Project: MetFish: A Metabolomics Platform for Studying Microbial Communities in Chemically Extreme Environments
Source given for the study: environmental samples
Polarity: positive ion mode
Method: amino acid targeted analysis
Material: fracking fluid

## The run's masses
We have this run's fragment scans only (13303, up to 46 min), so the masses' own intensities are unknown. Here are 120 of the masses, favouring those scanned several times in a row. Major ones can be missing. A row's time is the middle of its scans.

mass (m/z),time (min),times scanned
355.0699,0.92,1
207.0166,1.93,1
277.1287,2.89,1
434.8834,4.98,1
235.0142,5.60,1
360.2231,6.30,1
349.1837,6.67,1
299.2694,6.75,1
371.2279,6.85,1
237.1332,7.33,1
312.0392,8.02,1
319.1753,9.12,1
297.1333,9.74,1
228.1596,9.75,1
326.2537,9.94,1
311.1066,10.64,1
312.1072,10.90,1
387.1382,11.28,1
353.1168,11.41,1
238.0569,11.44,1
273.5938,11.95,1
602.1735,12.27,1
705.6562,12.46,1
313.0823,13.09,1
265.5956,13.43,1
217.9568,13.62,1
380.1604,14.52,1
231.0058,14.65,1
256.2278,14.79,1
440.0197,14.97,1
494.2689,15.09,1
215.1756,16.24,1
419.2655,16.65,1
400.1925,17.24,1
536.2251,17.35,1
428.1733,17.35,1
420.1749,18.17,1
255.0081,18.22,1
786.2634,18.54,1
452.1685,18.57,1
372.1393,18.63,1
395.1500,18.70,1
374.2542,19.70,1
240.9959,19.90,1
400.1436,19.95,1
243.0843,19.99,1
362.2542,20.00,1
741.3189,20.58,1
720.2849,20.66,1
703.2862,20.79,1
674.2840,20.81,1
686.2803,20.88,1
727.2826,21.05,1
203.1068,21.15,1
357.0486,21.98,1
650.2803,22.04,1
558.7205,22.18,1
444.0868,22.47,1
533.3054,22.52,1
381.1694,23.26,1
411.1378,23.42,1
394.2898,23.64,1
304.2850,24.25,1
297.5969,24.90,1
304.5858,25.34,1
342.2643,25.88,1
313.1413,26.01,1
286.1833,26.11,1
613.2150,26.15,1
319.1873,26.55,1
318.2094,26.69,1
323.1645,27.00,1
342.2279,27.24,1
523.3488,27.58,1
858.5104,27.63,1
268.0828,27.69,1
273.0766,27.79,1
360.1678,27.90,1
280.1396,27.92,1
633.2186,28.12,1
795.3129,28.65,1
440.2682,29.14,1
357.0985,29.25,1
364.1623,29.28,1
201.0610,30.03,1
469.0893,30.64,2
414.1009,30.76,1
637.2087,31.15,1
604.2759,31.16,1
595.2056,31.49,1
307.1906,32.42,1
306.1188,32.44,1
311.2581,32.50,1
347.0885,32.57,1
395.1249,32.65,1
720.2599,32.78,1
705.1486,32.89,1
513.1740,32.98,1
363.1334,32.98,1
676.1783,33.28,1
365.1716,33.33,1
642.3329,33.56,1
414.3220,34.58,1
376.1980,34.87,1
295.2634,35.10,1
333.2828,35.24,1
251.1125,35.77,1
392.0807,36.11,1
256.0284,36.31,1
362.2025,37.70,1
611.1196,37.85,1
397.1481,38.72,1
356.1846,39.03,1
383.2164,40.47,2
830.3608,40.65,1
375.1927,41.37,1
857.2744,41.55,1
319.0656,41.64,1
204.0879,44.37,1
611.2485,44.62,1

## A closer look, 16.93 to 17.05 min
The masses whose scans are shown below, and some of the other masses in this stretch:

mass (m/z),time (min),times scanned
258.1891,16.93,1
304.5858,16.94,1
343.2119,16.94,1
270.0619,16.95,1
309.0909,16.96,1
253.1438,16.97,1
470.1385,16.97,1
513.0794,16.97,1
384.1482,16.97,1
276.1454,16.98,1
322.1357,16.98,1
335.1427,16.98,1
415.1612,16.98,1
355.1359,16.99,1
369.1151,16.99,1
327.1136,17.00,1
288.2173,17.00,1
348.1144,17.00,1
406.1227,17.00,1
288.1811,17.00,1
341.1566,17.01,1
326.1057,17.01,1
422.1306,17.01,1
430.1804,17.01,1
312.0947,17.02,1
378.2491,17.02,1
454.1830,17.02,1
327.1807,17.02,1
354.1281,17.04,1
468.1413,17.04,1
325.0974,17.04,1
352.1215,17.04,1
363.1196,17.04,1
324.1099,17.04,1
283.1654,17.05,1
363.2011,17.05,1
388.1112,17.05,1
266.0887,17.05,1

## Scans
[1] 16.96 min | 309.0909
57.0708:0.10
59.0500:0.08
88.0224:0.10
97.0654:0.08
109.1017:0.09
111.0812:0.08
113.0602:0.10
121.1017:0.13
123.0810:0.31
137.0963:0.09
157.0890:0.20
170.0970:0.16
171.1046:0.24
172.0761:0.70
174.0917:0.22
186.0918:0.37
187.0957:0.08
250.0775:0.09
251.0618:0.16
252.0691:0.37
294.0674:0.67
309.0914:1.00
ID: Tentatively CN(C)c1cccc2c(S(=O)(=O)NCC(=O)O)cccc12 (C14H16N2O4S, [M+H]+).
Peaks:
57.0708: C4H9+
59.0500: C3H7O+
88.0224: C3H6NS+
97.0654: C6H9O+
109.1017: C8H13+
111.0812: C7H11O+
113.0602: C6H9O2+
121.1017: C9H13+
123.0810: C8H11O+
137.0963: C9H13O+
157.0890: C11H11N+•
172.0761: C11H10NO+
186.0918: C12H12NO+
250.0775: C12H14N2O2S+•
251.0618: C12H13NO3S+•
252.0691: C12H14NO3S+
294.0674: C13H14N2O4S+•
309.0914: precursor
Structure candidates for C14H16N2O4S [M+H]+, most likely first:
CN(C)c1cccc2c(S(=O)(=O)NCC(=O)O)cccc12 51%
not listed 49%

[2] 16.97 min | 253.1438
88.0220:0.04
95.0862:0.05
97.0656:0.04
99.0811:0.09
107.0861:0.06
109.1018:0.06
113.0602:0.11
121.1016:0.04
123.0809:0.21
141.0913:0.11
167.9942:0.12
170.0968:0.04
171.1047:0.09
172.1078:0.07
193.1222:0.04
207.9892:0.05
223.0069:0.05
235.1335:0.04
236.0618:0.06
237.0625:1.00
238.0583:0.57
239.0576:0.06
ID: Tentative composition C14H21O4+. The call may need more than this one scan.

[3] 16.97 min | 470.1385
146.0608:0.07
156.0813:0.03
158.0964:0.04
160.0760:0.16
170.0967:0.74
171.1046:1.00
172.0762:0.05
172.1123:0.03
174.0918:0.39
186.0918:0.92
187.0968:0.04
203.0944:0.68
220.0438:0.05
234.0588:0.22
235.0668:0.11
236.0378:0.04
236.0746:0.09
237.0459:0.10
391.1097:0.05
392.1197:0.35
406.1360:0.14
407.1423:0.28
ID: Candidate ion formulas, none certain: C23H24N3O6S+, score 0.54. The first would be C23H23N3O6S as [M+H]+. Assuming C23H24N3O6S+: assigned ions: 392.1197 C19H22NO6S+, 236.0746 C12H14NO2S+, 234.0588 C12H12NO2S+, 220.0438 C11H10NO2S+, 186.0918 C12H12NO+, 172.0762 C11H10NO+, 160.0760 C10H10NO+, 146.0608 C9H8NO+. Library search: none.

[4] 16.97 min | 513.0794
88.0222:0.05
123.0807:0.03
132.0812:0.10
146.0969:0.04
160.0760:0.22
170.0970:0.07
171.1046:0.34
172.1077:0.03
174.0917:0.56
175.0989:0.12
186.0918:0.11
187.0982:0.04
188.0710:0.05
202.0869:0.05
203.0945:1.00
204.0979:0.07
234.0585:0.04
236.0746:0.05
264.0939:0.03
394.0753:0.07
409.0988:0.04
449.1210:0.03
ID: Low-mass fragments fit 132.0812 C9H10N+. No formula scored well. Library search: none.

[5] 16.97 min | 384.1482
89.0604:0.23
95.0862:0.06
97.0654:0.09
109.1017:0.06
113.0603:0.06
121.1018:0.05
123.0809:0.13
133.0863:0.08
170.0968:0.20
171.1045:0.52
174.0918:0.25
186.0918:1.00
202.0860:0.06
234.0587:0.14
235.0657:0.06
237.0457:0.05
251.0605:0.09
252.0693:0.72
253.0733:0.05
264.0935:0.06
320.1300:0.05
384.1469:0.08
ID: Candidate ion formulas, none certain: C18H26NO6S+, score 0.52. The first would be C18H25NO6S as [M+H]+. Assuming C18H26NO6S+: peaks explained: 252.0693 C12H14NO3S+, 251.0605 C9H15O6S+, 235.0657 C9H15O5S+, 234.0587 C12H12NO2S+, 186.0918 C12H12NO+, 133.0863 C6H13O3+, 123.0809 C8H11O+, 121.1018 C9H13+, 113.0603 C6H9O2+, 109.1017 C8H13+, 97.0654 C6H9O+, 95.0862 C7H11+, 89.0604 C4H9O2+. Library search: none.

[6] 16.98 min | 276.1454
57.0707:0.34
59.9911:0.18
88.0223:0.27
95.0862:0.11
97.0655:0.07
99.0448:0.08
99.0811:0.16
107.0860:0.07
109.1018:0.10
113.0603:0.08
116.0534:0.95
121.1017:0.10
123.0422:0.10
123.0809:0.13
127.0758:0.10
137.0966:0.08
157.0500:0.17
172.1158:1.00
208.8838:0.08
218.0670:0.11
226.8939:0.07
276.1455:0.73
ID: Candidate ion formulas, none certain: C13H26NOS2+, score 0.82. The first would be C13H25NOS2 as [M+H]+. Assuming C13H26NOS2+: assigned ions: 218.0670 C9H16NOS2+, 172.1158 C9H18NS+, 137.0966 C9H13O+, 123.0809 C8H11O+, 121.1017 C9H13+, 116.0534 C5H10NS+, 109.1018 C8H13+, 107.0860 C8H11+, 99.0811 C6H11O+, 97.0655 C6H9O+, 95.0862 C7H11+, 88.0223 C3H6NS+, 59.9911 CH2NS+, 57.0707 C4H9+. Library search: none.

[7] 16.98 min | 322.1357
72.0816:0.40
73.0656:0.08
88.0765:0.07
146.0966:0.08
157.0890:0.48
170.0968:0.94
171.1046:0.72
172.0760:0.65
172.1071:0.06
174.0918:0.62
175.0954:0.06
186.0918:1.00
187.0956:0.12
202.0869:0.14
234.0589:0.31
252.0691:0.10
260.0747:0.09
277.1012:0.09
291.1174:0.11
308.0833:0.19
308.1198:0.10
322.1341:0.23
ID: Low-mass fragments fit 88.0765 C4H10NO+, 73.0656 C4H9O+, 72.0816 C4H10N+. Candidate ion formulas, none certain: C12H25N3O3PS+, score 0.13. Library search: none.

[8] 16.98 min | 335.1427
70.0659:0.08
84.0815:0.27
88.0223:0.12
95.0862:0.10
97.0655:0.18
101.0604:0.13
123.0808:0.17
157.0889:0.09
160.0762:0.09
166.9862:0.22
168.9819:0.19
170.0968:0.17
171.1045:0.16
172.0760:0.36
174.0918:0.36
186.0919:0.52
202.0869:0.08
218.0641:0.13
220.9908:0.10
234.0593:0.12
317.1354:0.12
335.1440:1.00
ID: C17H23N2O3S+; most likely C17H22N2O3S as [M+H]+. No structure assigned. Class: Naphthalenes.
Peaks:
70.0659: C4H8N+
84.0815: C5H10N+
88.0223: C3H6NS+
95.0862: C7H11+
97.0655: C6H9O+
101.0604: C5H9O2+
123.0808: C8H11O+
157.0889: C11H11N+•
160.0762: C10H10NO+
172.0760: C11H10NO+
186.0919: C12H12NO+
202.0869: C12H12NO2+
218.0641: C12H12NOS+
234.0593: C12H12NO2S+
335.1440: precursor

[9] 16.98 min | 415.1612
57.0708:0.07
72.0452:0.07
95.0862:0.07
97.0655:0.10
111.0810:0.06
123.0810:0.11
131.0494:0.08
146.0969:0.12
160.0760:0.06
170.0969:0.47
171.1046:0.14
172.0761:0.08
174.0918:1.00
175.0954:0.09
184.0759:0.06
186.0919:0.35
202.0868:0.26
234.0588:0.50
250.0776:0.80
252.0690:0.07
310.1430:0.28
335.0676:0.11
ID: Low-mass fragments fit 146.0969 C10H12N+, 123.0810 C8H11O+, 111.0810 C7H11O+, 97.0655 C6H9O+, 95.0862 C7H11+, 72.0452 C3H6NO+, 57.0708 C4H9+. No formula scored well. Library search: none.

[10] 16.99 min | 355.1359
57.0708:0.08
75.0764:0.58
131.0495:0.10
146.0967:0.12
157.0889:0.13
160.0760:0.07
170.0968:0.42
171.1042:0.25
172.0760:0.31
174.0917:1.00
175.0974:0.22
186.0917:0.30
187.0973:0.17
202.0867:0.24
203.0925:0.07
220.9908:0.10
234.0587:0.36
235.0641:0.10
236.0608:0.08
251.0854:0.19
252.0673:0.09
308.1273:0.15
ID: Low-mass fragments fit 146.0967 C10H12N+, 57.0708 C4H9+. No formula scored well. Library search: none.

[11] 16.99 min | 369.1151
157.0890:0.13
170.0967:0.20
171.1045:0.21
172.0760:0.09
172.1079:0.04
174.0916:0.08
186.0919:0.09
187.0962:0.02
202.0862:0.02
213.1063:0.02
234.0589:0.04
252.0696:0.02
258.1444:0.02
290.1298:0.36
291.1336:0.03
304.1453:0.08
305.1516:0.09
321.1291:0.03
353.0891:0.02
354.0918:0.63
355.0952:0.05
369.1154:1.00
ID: Candidate ion formulas, none certain: C13H25N2O6S2+, score 0.13. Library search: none.

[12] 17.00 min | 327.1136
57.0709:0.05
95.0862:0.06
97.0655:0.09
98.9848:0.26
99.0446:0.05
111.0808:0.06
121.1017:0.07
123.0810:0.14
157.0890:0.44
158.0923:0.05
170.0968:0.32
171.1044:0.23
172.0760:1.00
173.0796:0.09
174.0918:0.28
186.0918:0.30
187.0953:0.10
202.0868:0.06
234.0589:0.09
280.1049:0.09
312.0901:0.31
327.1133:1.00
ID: Low-mass fragments fit 123.0810 C8H11O+, 121.1017 C9H13+, 111.0808 C7H11O+, 97.0655 C6H9O+, 95.0862 C7H11+. Candidate ion formulas, none certain: C21H15N2O2+, score 0.46. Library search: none.

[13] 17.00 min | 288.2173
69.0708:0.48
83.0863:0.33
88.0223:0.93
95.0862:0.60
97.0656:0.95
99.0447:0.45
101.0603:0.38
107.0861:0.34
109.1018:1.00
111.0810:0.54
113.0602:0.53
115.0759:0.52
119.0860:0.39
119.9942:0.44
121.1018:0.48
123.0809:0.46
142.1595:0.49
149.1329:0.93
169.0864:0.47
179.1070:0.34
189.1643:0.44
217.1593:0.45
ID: Composition C15H30NO4+; not identified further.
Peaks:
69.0708: C5H9+
83.0863: C6H11+
95.0862: C7H11+
97.0656: C6H9O+
99.0447: C5H7O2+
101.0603: C5H9O2+
107.0861: C8H11+
109.1018: C8H13+
111.0810: C7H11O+
113.0602: C6H9O2+
115.0759: C6H11O2+
119.0860: C9H11+
121.1018: C9H13+
123.0809: C8H11O+
149.1329: C11H17+
189.1643: C14H21+
217.1593: C15H21O+

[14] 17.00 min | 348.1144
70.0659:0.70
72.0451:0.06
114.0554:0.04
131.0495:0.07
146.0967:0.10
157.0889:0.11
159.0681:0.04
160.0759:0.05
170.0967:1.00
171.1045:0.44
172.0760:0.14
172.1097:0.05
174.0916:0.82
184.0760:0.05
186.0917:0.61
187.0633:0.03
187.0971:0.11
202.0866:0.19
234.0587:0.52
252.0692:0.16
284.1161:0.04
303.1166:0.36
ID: Low-mass fragments fit 146.0967 C10H12N+, 72.0451 C3H6NO+, 70.0659 C4H8N+. No formula scored well. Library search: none.

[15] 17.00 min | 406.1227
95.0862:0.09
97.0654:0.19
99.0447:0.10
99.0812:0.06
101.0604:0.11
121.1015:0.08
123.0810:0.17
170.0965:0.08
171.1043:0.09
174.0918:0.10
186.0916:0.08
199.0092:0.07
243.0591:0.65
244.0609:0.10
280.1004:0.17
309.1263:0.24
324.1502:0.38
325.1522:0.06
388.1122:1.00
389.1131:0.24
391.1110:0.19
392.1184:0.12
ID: Low-mass fragments fit 123.0810 C8H11O+, 121.1015 C9H13+, 101.0604 C5H9O2+, 99.0812 C6H11O+, 99.0447 C5H7O2+, 97.0654 C6H9O+, 95.0862 C7H11+. No formula scored well. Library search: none.

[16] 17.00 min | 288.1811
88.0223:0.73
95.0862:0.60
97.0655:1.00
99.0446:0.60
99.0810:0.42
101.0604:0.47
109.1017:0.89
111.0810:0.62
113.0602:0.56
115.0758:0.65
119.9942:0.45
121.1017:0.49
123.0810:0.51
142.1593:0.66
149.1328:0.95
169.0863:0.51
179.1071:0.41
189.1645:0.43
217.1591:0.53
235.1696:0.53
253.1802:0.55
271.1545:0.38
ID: Tentative composition C14H26NO5+.
Peaks:
95.0862: C7H11+
97.0655: C6H9O+
99.0446: C5H7O2+
99.0810: C6H11O+
101.0604: C5H9O2+
109.1017: C8H13+
111.0810: C7H11O+
113.0602: C6H9O2+
115.0758: C6H11O2+
121.1017: C9H13+
123.0810: C8H11O+
149.1328: C11H17+
169.0863: C9H13O3+
179.1071: C11H15O2+
271.1545: C14H23O5+

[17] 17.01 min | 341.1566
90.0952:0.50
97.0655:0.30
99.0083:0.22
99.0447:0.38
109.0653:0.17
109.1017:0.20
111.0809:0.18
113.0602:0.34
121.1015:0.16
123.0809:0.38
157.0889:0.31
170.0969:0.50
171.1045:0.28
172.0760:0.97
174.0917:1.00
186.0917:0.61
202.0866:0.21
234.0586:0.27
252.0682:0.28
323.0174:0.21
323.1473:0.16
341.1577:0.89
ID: Precursor loses H2O to 323.1473. Low-mass fragments fit 123.0809 C8H11O+, 121.1015 C9H13+, 113.0602 C6H9O2+, 111.0809 C7H11O+, 109.1017 C8H13+, 109.0653 C7H9O+, 99.0447 C5H7O2+, 99.0083 C4H3O3+, 97.0655 C6H9O+. Candidate ion formulas, none certain: C12H25N2O9+, score 0.33. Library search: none.

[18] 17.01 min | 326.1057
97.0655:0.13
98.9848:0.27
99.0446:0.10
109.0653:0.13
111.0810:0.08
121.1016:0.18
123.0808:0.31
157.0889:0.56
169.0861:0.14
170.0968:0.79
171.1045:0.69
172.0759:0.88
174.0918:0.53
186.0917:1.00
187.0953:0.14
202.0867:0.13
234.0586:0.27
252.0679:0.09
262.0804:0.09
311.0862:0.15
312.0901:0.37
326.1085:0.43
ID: C15H20NO5S+; most likely C15H19NO5S as [M+H]+. No structure assigned.
Peaks:
97.0655: C6H9O+
99.0446: C5H7O2+
109.0653: C7H9O+
111.0810: C7H11O+
121.1016: C9H13+
123.0808: C8H11O+
157.0889: C11H11N+•
169.0861: C9H13O3+
172.0759: C11H10NO+
186.0917: C12H12NO+
202.0867: C12H12NO2+
234.0586: C12H12NO2S+
326.1085: precursor
Structure candidates for C15H19NO5S [M+H]+, most likely first:
CN(C)c1cccc2c(S(=O)(=O)OCC(O)CO)cccc12 (in silico) 13%
not listed 87%

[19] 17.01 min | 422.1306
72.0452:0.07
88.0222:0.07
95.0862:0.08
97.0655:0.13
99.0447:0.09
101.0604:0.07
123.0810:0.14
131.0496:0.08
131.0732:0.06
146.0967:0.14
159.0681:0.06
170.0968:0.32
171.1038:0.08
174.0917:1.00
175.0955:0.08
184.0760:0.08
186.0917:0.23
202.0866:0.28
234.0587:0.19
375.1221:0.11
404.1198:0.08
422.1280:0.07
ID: Candidate ion formulas, none certain: C20H25ClN3O3S+, score 0.59. The first would be C20H24ClN3O3S as [M+H]+. Assuming C20H25ClN3O3S+: peaks explained: 404.1198 C20H23ClN3O2S+, 234.0587 C12H12NO2S+, 202.0866 C12H12NO2+, 186.0917 C12H12NO+, 146.0967 C10H12N+, 131.0496 C9H7O+, 123.0810 C8H11O+, 101.0604 C5H9O2+, 99.0447 C5H7O2+, 97.0655 C6H9O+, 95.0862 C7H11+, 88.0222 C3H6NS+, 72.0452 C3H6NO+. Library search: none.

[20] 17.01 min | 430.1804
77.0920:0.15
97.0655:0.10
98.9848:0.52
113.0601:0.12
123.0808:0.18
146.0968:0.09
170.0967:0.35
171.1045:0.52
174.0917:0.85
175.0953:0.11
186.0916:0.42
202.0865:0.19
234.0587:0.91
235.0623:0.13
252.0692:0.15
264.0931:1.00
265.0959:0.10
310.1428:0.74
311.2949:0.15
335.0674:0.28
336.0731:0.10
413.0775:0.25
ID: Low-mass fragments fit 146.0968 C10H12N+, 123.0808 C8H11O+, 113.0601 C6H9O2+, 97.0655 C6H9O+. No formula scored well. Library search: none.

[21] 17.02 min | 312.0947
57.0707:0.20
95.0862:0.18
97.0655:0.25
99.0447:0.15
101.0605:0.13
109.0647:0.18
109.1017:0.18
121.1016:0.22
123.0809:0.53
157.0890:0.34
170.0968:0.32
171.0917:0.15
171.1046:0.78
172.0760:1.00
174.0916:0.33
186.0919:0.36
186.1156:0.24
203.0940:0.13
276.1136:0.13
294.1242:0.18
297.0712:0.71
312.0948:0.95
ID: Low-mass fragments fit 123.0809 C8H11O+, 121.1016 C9H13+, 109.1017 C8H13+, 101.0605 C5H9O2+, 99.0447 C5H7O2+, 97.0655 C6H9O+, 95.0862 C7H11+, 57.0707 C4H9+. No formula scored well. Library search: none.

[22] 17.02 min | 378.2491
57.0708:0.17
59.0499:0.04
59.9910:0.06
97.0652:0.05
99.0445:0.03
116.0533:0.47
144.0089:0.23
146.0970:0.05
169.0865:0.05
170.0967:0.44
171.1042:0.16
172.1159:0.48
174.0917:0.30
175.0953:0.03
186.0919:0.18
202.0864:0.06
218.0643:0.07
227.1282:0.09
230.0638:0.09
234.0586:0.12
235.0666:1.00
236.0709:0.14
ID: Tentative composition C18H36NO7+. This ion alone may not settle the call.

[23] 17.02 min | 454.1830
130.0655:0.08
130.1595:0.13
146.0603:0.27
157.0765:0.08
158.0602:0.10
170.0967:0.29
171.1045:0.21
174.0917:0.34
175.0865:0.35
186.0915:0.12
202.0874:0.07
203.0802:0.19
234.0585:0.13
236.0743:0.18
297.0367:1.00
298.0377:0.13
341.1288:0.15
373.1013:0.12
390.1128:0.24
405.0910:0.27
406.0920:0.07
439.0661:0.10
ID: Low-mass fragments fit 157.0765 C10H9N2+, 130.1595 C8H20N+, 130.0655 C9H8N+. No formula scored well. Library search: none.

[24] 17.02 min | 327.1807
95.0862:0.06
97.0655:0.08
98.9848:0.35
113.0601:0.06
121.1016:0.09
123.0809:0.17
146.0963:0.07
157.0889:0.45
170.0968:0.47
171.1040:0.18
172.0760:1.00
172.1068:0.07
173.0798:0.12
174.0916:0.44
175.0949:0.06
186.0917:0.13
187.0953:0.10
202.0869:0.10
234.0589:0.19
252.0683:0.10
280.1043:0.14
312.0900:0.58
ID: Low-mass fragments fit 123.0809 C8H11O+, 121.1016 C9H13+, 113.0601 C6H9O2+, 97.0655 C6H9O+, 95.0862 C7H11+. No formula scored well. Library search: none.

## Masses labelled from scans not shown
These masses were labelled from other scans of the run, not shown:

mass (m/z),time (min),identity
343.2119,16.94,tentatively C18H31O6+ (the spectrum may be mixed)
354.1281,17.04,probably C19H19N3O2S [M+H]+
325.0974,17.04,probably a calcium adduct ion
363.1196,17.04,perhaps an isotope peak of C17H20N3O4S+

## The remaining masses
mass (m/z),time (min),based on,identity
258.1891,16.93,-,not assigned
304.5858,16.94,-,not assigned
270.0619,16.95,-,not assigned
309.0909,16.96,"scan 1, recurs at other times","tentatively CN(C)c1cccc2c(S(=O)(=O)NCC(=O)O)cccc12, C14H16N2O4S [M+H]+ (perhaps background, or a peak's tail)"
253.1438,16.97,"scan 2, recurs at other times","tentatively C14H21O4+ (perhaps background, or a peak's tail)"
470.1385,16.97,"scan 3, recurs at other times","not assigned (perhaps background, or a peak's tail)"
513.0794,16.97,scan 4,not assigned
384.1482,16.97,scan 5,not assigned
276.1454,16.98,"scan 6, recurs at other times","not assigned (perhaps background, or a peak's tail)"
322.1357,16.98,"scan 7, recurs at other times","not assigned (perhaps background, or a peak's tail)"
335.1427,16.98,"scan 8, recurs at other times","probably C17H22N2O3S [M+H]+ (perhaps background, or a peak's tail)"
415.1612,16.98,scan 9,not assigned
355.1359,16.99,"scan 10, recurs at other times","not assigned (perhaps background, or a peak's tail)"
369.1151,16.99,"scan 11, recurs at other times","not assigned (perhaps background, or a peak's tail)"
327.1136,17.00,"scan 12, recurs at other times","not assigned (perhaps background, or a peak's tail)"
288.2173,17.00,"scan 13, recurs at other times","C15H30NO4+ (perhaps background, or a peak's tail)"
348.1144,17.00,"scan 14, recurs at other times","not assigned (perhaps background, or a peak's tail)"
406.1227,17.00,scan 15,not assigned
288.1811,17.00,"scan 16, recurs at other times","tentatively C14H26NO5+ (perhaps background, or a peak's tail)"
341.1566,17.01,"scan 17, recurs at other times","not assigned (perhaps background, or a peak's tail)"
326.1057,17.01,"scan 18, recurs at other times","probably C15H19NO5S [M+H]+ (perhaps background, or a peak's tail)"
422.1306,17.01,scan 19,not assigned
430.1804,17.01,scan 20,not assigned
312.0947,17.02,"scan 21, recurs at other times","not assigned (perhaps background, or a peak's tail)"
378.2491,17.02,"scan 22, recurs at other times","tentatively C18H36NO7+ (perhaps background, or a peak's tail)"
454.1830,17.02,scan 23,not assigned
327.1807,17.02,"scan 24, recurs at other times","not assigned (perhaps background, or a peak's tail)"
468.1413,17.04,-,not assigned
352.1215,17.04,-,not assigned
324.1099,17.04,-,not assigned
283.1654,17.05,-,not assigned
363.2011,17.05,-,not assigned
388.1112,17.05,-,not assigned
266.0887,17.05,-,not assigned